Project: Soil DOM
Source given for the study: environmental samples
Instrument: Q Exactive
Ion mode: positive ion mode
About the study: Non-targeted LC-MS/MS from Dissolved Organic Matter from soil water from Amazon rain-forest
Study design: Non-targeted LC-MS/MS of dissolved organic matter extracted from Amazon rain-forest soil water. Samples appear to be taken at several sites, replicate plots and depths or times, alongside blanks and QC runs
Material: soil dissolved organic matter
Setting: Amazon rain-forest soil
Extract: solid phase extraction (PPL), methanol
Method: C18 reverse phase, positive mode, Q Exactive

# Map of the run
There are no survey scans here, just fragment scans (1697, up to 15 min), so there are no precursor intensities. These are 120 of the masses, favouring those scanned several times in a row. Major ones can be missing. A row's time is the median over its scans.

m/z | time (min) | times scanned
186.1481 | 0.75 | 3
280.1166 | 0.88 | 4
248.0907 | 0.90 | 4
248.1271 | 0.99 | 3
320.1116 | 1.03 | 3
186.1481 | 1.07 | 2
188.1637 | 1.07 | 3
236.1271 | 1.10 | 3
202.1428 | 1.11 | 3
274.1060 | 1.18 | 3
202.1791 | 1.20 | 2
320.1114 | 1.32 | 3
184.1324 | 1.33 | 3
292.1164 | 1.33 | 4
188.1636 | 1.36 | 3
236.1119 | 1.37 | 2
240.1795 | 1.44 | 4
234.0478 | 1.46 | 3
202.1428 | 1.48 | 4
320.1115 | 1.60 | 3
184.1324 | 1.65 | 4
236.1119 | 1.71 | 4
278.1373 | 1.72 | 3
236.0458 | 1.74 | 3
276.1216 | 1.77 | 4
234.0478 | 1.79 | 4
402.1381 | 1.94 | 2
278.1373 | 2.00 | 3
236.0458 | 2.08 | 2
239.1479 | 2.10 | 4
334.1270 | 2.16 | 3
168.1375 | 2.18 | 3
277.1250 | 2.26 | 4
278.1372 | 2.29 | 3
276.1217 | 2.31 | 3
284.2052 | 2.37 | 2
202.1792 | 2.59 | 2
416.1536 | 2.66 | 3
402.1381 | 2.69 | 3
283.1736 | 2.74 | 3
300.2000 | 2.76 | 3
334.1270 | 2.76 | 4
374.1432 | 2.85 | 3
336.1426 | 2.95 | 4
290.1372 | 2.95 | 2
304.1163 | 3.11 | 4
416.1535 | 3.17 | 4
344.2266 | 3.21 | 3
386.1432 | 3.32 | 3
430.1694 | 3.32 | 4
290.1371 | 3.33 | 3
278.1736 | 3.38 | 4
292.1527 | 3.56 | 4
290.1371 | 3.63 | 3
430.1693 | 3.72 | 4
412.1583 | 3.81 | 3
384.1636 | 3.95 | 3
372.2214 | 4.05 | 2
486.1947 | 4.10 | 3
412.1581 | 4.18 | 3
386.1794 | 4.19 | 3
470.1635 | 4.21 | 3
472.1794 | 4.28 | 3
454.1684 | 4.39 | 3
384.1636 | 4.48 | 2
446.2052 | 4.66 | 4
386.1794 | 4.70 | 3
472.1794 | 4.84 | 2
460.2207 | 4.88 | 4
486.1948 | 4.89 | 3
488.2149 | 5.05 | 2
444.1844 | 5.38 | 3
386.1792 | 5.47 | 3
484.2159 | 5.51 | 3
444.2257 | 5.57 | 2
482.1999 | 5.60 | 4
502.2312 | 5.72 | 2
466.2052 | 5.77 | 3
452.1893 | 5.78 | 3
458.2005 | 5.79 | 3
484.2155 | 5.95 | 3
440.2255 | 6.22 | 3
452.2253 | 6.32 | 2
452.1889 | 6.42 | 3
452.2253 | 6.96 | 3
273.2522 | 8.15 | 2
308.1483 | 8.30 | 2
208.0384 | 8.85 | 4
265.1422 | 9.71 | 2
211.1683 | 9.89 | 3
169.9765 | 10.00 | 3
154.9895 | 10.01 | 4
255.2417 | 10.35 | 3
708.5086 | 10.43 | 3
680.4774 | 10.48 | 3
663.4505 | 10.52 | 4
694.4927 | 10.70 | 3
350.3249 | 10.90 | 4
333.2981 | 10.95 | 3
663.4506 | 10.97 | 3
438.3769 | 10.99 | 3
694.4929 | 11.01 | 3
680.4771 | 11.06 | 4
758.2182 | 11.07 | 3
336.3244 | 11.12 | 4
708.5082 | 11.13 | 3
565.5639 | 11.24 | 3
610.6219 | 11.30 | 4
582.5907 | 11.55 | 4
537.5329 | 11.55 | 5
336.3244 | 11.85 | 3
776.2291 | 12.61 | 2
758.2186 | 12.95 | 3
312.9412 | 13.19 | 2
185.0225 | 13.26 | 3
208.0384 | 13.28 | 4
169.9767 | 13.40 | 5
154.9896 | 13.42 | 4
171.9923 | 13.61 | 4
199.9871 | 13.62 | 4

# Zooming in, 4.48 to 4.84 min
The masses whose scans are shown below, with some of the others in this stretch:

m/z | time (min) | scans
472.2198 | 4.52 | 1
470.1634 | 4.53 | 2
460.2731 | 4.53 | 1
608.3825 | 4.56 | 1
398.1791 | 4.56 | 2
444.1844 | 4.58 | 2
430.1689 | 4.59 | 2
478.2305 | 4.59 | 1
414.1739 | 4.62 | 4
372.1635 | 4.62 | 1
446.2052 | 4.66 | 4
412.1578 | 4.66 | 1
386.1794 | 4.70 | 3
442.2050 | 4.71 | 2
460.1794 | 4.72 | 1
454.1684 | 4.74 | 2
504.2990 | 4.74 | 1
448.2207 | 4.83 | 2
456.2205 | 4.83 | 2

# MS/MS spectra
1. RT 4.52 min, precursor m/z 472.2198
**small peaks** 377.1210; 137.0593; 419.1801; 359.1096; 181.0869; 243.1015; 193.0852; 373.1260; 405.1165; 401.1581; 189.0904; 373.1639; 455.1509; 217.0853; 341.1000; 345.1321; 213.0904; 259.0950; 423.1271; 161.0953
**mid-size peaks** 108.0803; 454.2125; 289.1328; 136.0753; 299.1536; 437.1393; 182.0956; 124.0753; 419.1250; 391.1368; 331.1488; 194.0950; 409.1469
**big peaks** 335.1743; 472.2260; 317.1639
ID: Fragments with one fitting formula: 137.0593 C8H9O2+, 136.0753 C8H10NO+, 124.0753 C7H10NO+, 108.0803 C7H10N+. Possible markers: 136.0753 (tyrosine immonium).

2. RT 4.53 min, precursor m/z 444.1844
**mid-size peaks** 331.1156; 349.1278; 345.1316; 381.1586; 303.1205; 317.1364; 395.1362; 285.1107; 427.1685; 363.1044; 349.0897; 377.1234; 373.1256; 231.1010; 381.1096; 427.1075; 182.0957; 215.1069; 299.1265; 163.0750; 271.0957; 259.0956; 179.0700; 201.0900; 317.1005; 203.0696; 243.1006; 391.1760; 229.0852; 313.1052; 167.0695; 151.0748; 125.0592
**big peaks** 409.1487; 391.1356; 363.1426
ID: Composition C20H30NO10+; not identified further. A better scan would help confirm this.
Assigned peaks: 125.0592 C7H9O2+; 151.0748 C9H11O2+; 163.0750 C10H11O2+; 167.0695 C9H11O3+; 179.0700 C10H11O3+; 182.0957 C13H12N+; 201.0900 C13H13O2+; 203.0696 C12H11O3+; 229.0852 C14H13O3+; 231.1010 C14H15O3+; 243.1006 C15H15O3+; 285.1107 C17H17O4+; 299.1265 C18H19O4+; 303.1205 C17H19O5+; 313.1052 C18H17O5+; 317.1005 C17H17O6+; 317.1364 C18H21O5+; 331.1156 C18H19O6+; 345.1316 C19H21O6+; 349.0897 C17H17O8+; 349.1278 C18H21O7+; 363.1426 C19H23O7+; 373.1256 C20H21O7+; 409.1487 C20H25O9+ (loss of H2O + NH3)

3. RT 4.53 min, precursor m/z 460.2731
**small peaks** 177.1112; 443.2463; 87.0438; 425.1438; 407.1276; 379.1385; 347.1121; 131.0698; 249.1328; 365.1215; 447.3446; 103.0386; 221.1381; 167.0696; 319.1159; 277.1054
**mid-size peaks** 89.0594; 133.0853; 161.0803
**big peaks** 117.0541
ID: [M+NH4]+ of C19H38O11, probably COC(=O)COCCOCCOCCOCCOCCOCCOCCOCCO. Class: Carboxylic acids and derivatives.
Possible structures for C19H38O11 [M+NH4]+ (probability): COC(=O)COCCOCCOCCOCCOCCOCCOCCOCCO: 0.74; O=C(O)CCOCCOCCOCCOCCOCCOCCOCCOCCO: 0.05; none of these: 0.21
Assigned peaks: 89.0594 C4H9O2+; 117.0541 C5H9O3+; 133.0853 C6H13O3+; 161.0803 C7H13O4+; 177.1112 C8H17O4+; 443.2463 C19H39O11+ (loss of NH3)

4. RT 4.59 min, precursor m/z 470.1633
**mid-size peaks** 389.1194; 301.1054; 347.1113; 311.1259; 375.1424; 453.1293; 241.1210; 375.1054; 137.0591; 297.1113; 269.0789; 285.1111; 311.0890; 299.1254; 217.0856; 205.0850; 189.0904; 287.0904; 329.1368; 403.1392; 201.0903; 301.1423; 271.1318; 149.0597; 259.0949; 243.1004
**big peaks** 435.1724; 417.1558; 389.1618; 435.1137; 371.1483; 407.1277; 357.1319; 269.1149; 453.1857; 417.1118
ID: Best ion formula, uncertain: C21H28NO11+.
Assigned peaks: 137.0591 C8H9O2+; 149.0597 C9H9O2+; 189.0904 C12H13O2+; 201.0903 C13H13O2+; 205.0850 C12H13O3+; 217.0856 C13H13O3+; 241.1210 C16H17O2+; 243.1004 C15H15O3+; 259.0949 C15H15O4+; 271.1318 C17H19O3+ (loss of C4H9NO8); 285.1111 C17H17O4+ (loss of C4H11NO7); 287.0904 C16H15O5+ (loss of C5H13NO6); 297.1113 C18H17O4+; 301.1054 C17H17O5+ (loss of C4H11NO6); 301.1423 C18H21O4+ (loss of C3H7NO7); 311.1259 C19H19O4+; 329.1368 C19H21O5+ (loss of C2H7NO6); 347.1113 C18H19O7+ (loss of C3H9NO4); 357.1319 C20H21O6+; 375.1054 C19H19O8+; 375.1424 C20H23O7+ (loss of CH5NO4)

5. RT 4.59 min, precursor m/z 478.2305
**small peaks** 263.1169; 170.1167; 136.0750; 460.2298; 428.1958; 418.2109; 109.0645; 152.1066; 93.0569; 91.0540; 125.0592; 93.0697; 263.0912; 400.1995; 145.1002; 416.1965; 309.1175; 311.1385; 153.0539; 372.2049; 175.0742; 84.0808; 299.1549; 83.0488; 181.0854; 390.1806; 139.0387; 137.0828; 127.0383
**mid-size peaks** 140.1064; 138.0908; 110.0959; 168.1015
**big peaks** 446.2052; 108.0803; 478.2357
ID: Precursor loses CH4O to 446.2052. Fragments with one fitting formula: 170.1167 C9H16NO2+, 168.1015 C9H14NO2+, 140.1064 C8H14NO+, 138.0908 C8H12NO+, 136.0750 C8H10NO+, 110.0959 C7H12N+, 108.0803 C7H10N+.

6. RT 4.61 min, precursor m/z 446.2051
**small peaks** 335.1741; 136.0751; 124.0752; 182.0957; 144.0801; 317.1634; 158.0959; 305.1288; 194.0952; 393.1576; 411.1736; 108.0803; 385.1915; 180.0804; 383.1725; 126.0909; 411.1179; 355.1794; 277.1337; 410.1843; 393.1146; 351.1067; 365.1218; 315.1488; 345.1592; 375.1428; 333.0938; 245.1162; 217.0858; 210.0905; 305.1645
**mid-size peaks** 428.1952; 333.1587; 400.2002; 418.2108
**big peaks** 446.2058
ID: Composition C26H28N3O4+; not identified further.
Assigned peaks: 108.0803 C7H10N+; 124.0752 C7H10NO+; 126.0909 C7H12NO+; 136.0751 C8H10NO+; 144.0801 C10H10N+; 158.0959 C11H12N+; 180.0804 C13H10N+; 182.0957 C13H12N+; 194.0952 C14H12N+; 210.0905 C14H12NO+; 217.0858 C13H13O3+; 245.1162 C15H17O3+; 305.1645 C20H21N2O+ (loss of C6H7NO3); 315.1488 C21H19N2O+ (loss of C5H9NO3); 317.1634 C21H21N2O+ (loss of C5H7NO3); 333.1587 C21H21N2O2+ (loss of C5H7NO2); 335.1741 C21H23N2O2+ (loss of C5H5NO2); 345.1592 C22H21N2O2+ (loss of C4H7NO2); 355.1794 C24H23N2O+ (loss of C2H5NO3); 393.1576 C26H21N2O2+ (loss of 2 H2O + NH3); 400.2002 C25H26N3O2+ (loss of CH2O2); 410.1843 C26H24N3O2+ (loss of 2 H2O); 418.2108 C25H28N3O3+ (loss of CO); 428.1952 C26H26N3O3+ (loss of H2O); 446.2058 C26H28N3O4+ precursor

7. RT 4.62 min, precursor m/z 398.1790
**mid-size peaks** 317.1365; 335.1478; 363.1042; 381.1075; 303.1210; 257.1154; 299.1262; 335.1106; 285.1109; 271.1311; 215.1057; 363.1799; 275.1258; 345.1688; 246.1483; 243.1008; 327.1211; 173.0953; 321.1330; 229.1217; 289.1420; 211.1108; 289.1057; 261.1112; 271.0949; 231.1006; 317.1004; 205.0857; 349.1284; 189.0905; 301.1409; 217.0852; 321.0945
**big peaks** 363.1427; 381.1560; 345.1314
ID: Ion C19H28NO8+, likely [M+NH4]+ of C19H24O8; structure open.
Assigned peaks: 173.0953 C12H13O+; 189.0905 C12H13O2+; 205.0857 C12H13O3+ (loss of C7H15NO5); 211.1108 C15H15O+; 215.1057 C14H15O2+ (loss of C5H13NO6); 217.0852 C13H13O3+ (loss of C6H15NO5); 229.1217 C15H17O2+ (loss of C4H11NO6); 231.1006 C14H15O3+ (loss of C5H13NO5); 246.1483 C15H20NO2+ (loss of C4H8O6); 257.1154 C16H17O3+; 261.1112 C15H17O4+ (loss of C4H11NO4); 271.0949 C16H15O4+; 271.1311 C17H19O3+; 275.1258 C16H19O4+ (loss of C3H9NO4); 285.1109 C17H17O4+; 289.1057 C16H17O5+; 289.1420 C17H21O4+ (loss of C2H7NO4); 299.1262 C18H19O4+; 303.1210 C17H19O5+; 317.1004 C17H17O6+; 317.1365 C18H21O5+; 327.1211 C19H19O5+; 335.1106 C17H19O7+; 335.1478 C18H23O6+ (loss of CH5NO2); 345.1314 C19H21O6+ (loss of 2 H2O + NH3); 363.1427 C19H23O7+ (loss of H2O + NH3)

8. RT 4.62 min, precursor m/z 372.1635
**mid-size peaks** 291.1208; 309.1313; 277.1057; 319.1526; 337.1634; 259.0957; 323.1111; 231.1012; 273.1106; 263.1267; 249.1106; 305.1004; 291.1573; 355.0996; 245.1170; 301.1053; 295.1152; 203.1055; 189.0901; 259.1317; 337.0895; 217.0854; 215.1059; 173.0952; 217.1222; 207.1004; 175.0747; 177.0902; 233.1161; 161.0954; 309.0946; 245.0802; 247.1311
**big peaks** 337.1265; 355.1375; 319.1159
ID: Ion C17H26NO8+, likely [M+NH4]+ of C17H22O8; structure open.
Assigned peaks: 161.0954 C11H13O+; 173.0952 C12H13O+ (loss of C5H13NO7); 175.0747 C11H11O2+ (loss of C6H15NO6); 177.0902 C11H13O2+ (loss of C6H13NO6); 189.0901 C12H13O2+ (loss of C5H13NO6); 203.1055 C13H15O2+ (loss of C4H11NO6); 207.1004 C12H15O3+ (loss of C5H11NO5); 215.1059 C14H15O2+; 217.1222 C14H17O2+ (loss of C3H9NO6); 231.1012 C14H15O3+; 233.1161 C14H17O3+ (loss of C3H9NO5); 245.0802 C14H13O4+; 245.1170 C15H17O3+; 247.1311 C15H19O3+ (loss of C2H7NO5); 249.1106 C14H17O4+ (loss of C3H9NO4); 259.0957 C15H15O4+; 259.1317 C16H19O3+; 263.1267 C15H19O4+ (loss of C2H7NO4); 273.1106 C16H17O4+; 277.1057 C15H17O5+; 291.1208 C16H19O5+; 301.1053 C17H17O5+; 305.1004 C16H17O6+; 309.1313 C16H21O6+ (loss of CH5NO2); 319.1159 C17H19O6+ (loss of 2 H2O + NH3); 323.1111 C16H19O7+; 337.1265 C17H21O7+ (loss of H2O + NH3); 355.1375 C17H23O8+ (loss of NH3)

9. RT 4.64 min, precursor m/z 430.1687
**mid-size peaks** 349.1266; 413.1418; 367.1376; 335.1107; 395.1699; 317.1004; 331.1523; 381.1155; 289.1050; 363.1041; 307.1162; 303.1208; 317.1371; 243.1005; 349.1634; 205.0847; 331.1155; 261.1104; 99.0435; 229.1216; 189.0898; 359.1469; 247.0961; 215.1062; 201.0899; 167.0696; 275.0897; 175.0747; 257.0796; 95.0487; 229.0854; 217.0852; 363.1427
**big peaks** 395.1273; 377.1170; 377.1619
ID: Ion C19H28NO10+, likely [M+NH4]+ of C19H24O10; structure open.
Assigned peaks: 95.0487 C6H7O+; 99.0435 C5H7O2+; 167.0696 C9H11O3+; 175.0747 C11H11O2+; 189.0898 C12H13O2+; 201.0899 C13H13O2+; 205.0847 C12H13O3+; 215.1062 C14H15O2+; 217.0852 C13H13O3+; 229.0854 C14H13O3+; 229.1216 C15H17O2+; 247.0961 C14H15O4+ (loss of C5H13NO6); 261.1104 C15H17O4+ (loss of C4H11NO6); 289.1050 C16H17O5+; 303.1208 C17H19O5+; 307.1162 C16H19O6+ (loss of C3H9NO4); 317.1004 C17H17O6+; 317.1371 C18H21O5+; 331.1155 C18H19O6+; 335.1107 C17H19O7+; 349.1266 C18H21O7+; 367.1376 C18H23O8+ (loss of CH5NO2); 381.1155 C18H21O9+; 413.1418 C19H25O10+ (loss of NH3)

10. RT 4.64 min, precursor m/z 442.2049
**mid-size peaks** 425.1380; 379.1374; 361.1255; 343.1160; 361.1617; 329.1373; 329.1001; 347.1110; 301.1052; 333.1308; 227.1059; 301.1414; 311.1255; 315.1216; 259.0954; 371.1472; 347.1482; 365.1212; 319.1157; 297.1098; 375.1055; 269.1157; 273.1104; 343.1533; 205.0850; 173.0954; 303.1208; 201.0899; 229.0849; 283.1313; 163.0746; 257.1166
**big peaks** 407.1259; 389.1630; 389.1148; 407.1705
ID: Ion C21H32NO9+, likely [M+NH4]+ of C21H28O9; structure open.
Assigned peaks: 163.0746 C10H11O2+; 173.0954 C12H13O+; 201.0899 C13H13O2+; 205.0850 C12H13O3+; 227.1059 C15H15O2+; 229.0849 C14H13O3+; 283.1313 C18H19O3+; 301.1414 C18H21O4+; 315.1216 C18H19O5+; 329.1001 C18H17O6+; 329.1373 C19H21O5+; 343.1160 C19H19O6+; 343.1533 C20H23O5+; 347.1110 C18H19O7+; 347.1482 C19H23O6+; 361.1255 C19H21O7+; 365.1212 C18H21O8+; 371.1472 C21H23O6+; 379.1374 C19H23O8+

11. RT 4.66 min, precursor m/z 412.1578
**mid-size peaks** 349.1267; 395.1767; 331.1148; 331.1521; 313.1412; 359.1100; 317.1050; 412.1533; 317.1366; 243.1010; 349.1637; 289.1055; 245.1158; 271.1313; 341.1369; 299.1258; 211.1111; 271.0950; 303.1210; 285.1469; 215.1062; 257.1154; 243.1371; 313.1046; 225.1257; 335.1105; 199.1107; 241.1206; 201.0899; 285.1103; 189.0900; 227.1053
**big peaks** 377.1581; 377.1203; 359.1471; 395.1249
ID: Ion C19H26NO9+, likely [M+NH4]+ of C19H22O9; structure open.
Assigned peaks: 189.0900 C12H13O2+; 199.1107 C14H15O+; 201.0899 C13H13O2+; 211.1111 C15H15O+; 215.1062 C14H15O2+ (loss of C5H11NO7); 225.1257 C16H17O+ (loss of C3H9NO8); 227.1053 C15H15O2+ (loss of C4H11NO7); 241.1206 C16H17O2+ (loss of C3H9NO7); 243.1010 C15H15O3+ (loss of C4H11NO6); 243.1371 C16H19O2+ (loss of C3H7NO7); 245.1158 C15H17O3+ (loss of C4H9NO6); 257.1154 C16H17O3+ (loss of C3H9NO6); 271.0950 C16H15O4+; 271.1313 C17H19O3+ (loss of C2H7NO6); 285.1103 C17H17O4+; 285.1469 C18H21O3+ (loss of CH5NO6); 289.1055 C16H17O5+ (loss of C3H9NO4); 299.1258 C18H19O4+; 303.1210 C17H19O5+ (loss of C2H7NO4); 317.1366 C18H21O5+ (loss of CH5NO4); 335.1105 C17H19O7+ (loss of C2H7NO2); 349.1267 C18H21O7+ (loss of CH5NO2); 359.1100 C19H19O7+ (loss of 2 H2O + NH3)

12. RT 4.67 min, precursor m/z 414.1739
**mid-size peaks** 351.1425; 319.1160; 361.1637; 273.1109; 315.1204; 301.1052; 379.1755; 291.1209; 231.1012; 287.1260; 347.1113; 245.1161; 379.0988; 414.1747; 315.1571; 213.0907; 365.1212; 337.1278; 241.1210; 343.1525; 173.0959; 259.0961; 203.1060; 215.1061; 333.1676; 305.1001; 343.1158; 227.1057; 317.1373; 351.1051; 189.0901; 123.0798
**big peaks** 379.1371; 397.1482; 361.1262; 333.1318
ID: Ion C19H28NO9+, likely [M+NH4]+ of C19H24O9; structure open.
Assigned peaks: 123.0798 C8H11O+; 173.0959 C12H13O+; 189.0901 C12H13O2+; 203.1060 C13H15O2+; 213.0907 C14H13O2+; 215.1061 C14H15O2+ (loss of C5H13NO7); 227.1057 C15H15O2+; 231.1012 C14H15O3+ (loss of C5H13NO6); 241.1210 C16H17O2+; 245.1161 C15H17O3+ (loss of C4H11NO6); 273.1109 C16H17O4+; 287.1260 C17H19O4+; 291.1209 C16H19O5+ (loss of C3H9NO4); 301.1052 C17H17O5+; 305.1001 C16H17O6+; 315.1204 C18H19O5+; 317.1373 C18H21O5+; 319.1160 C17H19O6+; 333.1318 C18H21O6+; 337.1278 C17H21O7+ (loss of C2H7NO2); 343.1158 C19H19O6+; 347.1113 C18H19O7+; 351.1051 C17H19O8+; 351.1425 C18H23O7+ (loss of CH5NO2); 361.1262 C19H21O7+ (loss of 2 H2O + NH3); 365.1212 C18H21O8+; 379.1371 C19H23O8+ (loss of H2O + NH3); 397.1482 C19H25O9+ (loss of NH3); 414.1747 C19H28NO9+ precursor

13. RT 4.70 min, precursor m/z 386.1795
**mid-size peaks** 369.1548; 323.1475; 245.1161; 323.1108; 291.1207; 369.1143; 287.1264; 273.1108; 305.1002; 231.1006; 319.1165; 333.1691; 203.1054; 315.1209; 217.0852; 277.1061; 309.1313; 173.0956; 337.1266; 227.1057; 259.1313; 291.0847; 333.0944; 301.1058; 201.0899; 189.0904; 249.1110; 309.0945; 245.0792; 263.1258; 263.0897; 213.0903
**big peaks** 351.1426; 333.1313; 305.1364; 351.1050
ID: Ion C18H28NO8+, likely [M+NH4]+ of C18H24O8; structure open.
Assigned peaks: 173.0956 C12H13O+; 189.0904 C12H13O2+ (loss of C6H15NO6); 201.0899 C13H13O2+; 203.1054 C13H15O2+ (loss of C5H13NO6); 227.1057 C15H15O2+; 245.1161 C15H17O3+; 249.1110 C14H17O4+ (loss of C4H11NO4); 259.1313 C16H19O3+; 263.1258 C15H19O4+ (loss of C3H9NO4); 273.1108 C16H17O4+; 277.1061 C15H17O5+; 287.1264 C17H19O4+; 291.0847 C15H15O6+; 291.1207 C16H19O5+; 301.1058 C17H17O5+; 305.1002 C16H17O6+; 305.1364 C17H21O5+; 309.1313 C16H21O6+ (loss of C2H7NO2); 315.1209 C18H19O5+; 319.1165 C17H19O6+; 323.1108 C16H19O7+; 323.1475 C17H23O6+ (loss of CH5NO2); 333.1313 C18H21O6+ (loss of 2 H2O + NH3); 337.1266 C17H21O7+; 351.1426 C18H23O7+ (loss of H2O + NH3)

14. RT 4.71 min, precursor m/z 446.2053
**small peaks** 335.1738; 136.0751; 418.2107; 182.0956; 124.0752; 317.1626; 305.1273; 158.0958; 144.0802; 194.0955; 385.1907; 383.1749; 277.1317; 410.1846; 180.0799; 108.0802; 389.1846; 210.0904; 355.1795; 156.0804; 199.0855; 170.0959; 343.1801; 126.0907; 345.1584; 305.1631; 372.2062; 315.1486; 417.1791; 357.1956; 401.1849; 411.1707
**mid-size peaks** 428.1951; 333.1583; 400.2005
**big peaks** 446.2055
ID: Ion C26H28N3O4+, likely [M+H]+ of C26H27N3O4; structure open.
Assigned peaks: 108.0802 C7H10N+; 124.0752 C7H10NO+; 126.0907 C7H12NO+; 136.0751 C8H10NO+; 144.0802 C10H10N+; 156.0804 C11H10N+; 158.0958 C11H12N+; 170.0959 C12H12N+; 180.0799 C13H10N+; 182.0956 C13H12N+; 194.0955 C14H12N+; 199.0855 C12H11N2O+; 210.0904 C14H12NO+; 277.1317 C18H17N2O+ (loss of C8H11NO3); 305.1273 C19H17N2O2+ (loss of C7H11NO2); 305.1631 C20H21N2O+ (loss of C6H7NO3); 315.1486 C21H19N2O+ (loss of C5H9NO3); 317.1626 C21H21N2O+ (loss of C5H7NO3); 333.1583 C21H21N2O2+ (loss of C5H7NO2); 335.1738 C21H23N2O2+ (loss of C5H5NO2); 343.1801 C23H23N2O+ (loss of C3H5NO3); 345.1584 C22H21N2O2+ (loss of C4H7NO2); 355.1795 C24H23N2O+ (loss of C2H5NO3); 372.2062 C24H26N3O+ (loss of C2H2O3); 383.1749 C25H23N2O2+ (loss of CH5NO2); 389.1846 C24H25N2O3+ (loss of C2H3NO); 400.2005 C25H26N3O2+ (loss of CH2O2); 410.1846 C26H24N3O2+ (loss of 2 H2O); 418.2107 C25H28N3O3+ (loss of CO); 428.1951 C26H26N3O3+ (loss of H2O); 446.2055 C26H28N3O4+ precursor

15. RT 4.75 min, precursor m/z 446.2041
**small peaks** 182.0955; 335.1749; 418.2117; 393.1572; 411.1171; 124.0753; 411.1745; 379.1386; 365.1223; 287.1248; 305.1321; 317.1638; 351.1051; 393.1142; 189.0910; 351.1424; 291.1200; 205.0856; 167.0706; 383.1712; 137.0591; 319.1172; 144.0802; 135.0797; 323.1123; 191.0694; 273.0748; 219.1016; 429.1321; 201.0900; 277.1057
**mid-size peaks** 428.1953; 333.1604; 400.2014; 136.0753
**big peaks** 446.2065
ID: Composition C26H28N3O4+; not identified further. A better scan would help confirm this.
Assigned peaks: 124.0753 C7H10NO+; 135.0797 C9H11O+; 136.0753 C8H10NO+; 137.0591 C8H9O2+; 144.0802 C10H10N+; 182.0955 C13H12N+; 189.0910 C12H13O2+; 191.0694 C11H11O3+; 201.0900 C13H13O2+; 205.0856 C12H13O3+; 219.1016 C13H15O3+; 287.1248 C15H17N3O3+•; 291.1200 C14H17N3O4+•; 305.1321 C24H17+; 317.1638 C21H21N2O+ (loss of C5H7NO3); 335.1749 C21H23N2O2+ (loss of C5H5NO2); 393.1572 C26H21N2O2+ (loss of 2 H2O + NH3); 400.2014 C25H26N3O2+ (loss of CH2O2); 418.2117 C25H28N3O3+ (loss of CO); 428.1953 C26H26N3O3+ (loss of H2O); 446.2065 C26H28N3O4+ precursor

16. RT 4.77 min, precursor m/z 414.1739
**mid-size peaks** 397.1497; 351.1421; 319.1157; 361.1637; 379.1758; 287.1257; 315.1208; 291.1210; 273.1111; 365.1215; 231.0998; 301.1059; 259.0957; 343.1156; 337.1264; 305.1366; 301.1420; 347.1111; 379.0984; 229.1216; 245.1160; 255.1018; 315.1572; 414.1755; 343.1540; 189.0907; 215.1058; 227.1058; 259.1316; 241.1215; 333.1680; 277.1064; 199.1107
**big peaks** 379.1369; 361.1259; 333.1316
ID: Ion C19H28NO9+, likely [M+NH4]+ of C19H24O9; structure open.
Assigned peaks: 189.0907 C12H13O2+; 199.1107 C14H15O+; 215.1058 C14H15O2+ (loss of C5H13NO7); 227.1058 C15H15O2+; 229.1216 C15H17O2+ (loss of C4H11NO7); 231.0998 C14H15O3+ (loss of C5H13NO6); 241.1215 C16H17O2+; 245.1160 C15H17O3+ (loss of C4H11NO6); 259.1316 C16H19O3+ (loss of C3H9NO6); 273.1111 C16H17O4+; 277.1064 C15H17O5+ (loss of C4H11NO4); 287.1257 C17H19O4+; 291.1210 C16H19O5+ (loss of C3H9NO4); 301.1059 C17H17O5+; 301.1420 C18H21O4+; 305.1366 C17H21O5+ (loss of C2H7NO4); 315.1208 C18H19O5+; 319.1157 C17H19O6+; 333.1316 C18H21O6+; 337.1264 C17H21O7+ (loss of C2H7NO2); 343.1156 C19H19O6+; 347.1111 C18H19O7+; 351.1421 C18H23O7+ (loss of CH5NO2); 361.1259 C19H21O7+ (loss of 2 H2O + NH3); 365.1215 C18H21O8+; 379.1369 C19H23O8+ (loss of H2O + NH3); 414.1755 C19H28NO9+ precursor

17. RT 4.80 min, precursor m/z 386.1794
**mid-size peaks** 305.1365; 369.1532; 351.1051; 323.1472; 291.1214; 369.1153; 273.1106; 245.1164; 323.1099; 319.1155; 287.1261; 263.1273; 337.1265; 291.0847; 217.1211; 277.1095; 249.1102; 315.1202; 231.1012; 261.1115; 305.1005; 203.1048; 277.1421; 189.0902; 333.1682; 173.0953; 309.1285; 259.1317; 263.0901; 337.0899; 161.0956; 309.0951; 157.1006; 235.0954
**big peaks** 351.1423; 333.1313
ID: Ion C18H28NO8+, likely [M+NH4]+ of C18H24O8; structure open.
Assigned peaks: 157.1006 C12H13+; 161.0956 C11H13O+; 173.0953 C12H13O+; 189.0902 C12H13O2+ (loss of C6H15NO6); 203.1048 C13H15O2+ (loss of C5H13NO6); 217.1211 C14H17O2+ (loss of C4H11NO6); 235.0954 C13H15O4+ (loss of C5H13NO4); 245.1164 C15H17O3+; 249.1102 C14H17O4+ (loss of C4H11NO4); 259.1317 C16H19O3+; 261.1115 C15H17O4+; 263.1273 C15H19O4+ (loss of C3H9NO4); 273.1106 C16H17O4+; 277.1421 C16H21O4+ (loss of C2H7NO4); 287.1261 C17H19O4+; 291.0847 C15H15O6+; 291.1214 C16H19O5+; 305.1005 C16H17O6+; 305.1365 C17H21O5+; 309.0951 C15H17O7+; 319.1155 C17H19O6+; 323.1472 C17H23O6+ (loss of CH5NO2); 333.1313 C18H21O6+ (loss of 2 H2O + NH3); 337.1265 C17H21O7+; 351.1423 C18H23O7+ (loss of H2O + NH3); 369.1532 C18H25O8+ (loss of NH3)

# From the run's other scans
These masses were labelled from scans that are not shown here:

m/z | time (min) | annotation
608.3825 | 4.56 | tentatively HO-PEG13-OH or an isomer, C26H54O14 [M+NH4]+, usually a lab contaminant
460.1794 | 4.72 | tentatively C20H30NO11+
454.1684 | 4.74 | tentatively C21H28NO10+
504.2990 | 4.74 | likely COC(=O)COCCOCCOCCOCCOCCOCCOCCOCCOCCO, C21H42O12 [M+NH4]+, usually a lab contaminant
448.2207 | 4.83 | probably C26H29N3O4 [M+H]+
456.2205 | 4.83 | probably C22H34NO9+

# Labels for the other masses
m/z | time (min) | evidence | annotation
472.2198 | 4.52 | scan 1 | no label
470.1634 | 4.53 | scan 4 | tentatively C21H28NO11+
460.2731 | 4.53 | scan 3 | likely COC(=O)COCCOCCOCCOCCOCCOCCOCCOCCO, C19H38O11 [M+NH4]+, usually a lab contaminant
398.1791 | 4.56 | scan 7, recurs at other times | probably C19H24O8 [M+NH4]+ (perhaps background, or a peak's tail)
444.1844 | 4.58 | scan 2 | probably C20H30NO10+
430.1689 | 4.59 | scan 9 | probably C19H24O10 [M+NH4]+
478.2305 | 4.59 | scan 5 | no label
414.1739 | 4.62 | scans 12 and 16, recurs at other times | probably C19H24O9 [M+NH4]+ (perhaps background, or a peak's tail)
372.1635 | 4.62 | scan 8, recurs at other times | probably C17H22O8 [M+NH4]+ (perhaps background, or a peak's tail)
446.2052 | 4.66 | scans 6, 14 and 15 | probably C26H27N3O4 [M+H]+
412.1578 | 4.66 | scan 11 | probably C19H22O9 [M+NH4]+
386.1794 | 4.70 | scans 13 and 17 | probably C18H24O8 [M+NH4]+
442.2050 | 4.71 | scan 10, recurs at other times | probably C21H28O9 [M+NH4]+ (perhaps background, or a peak's tail)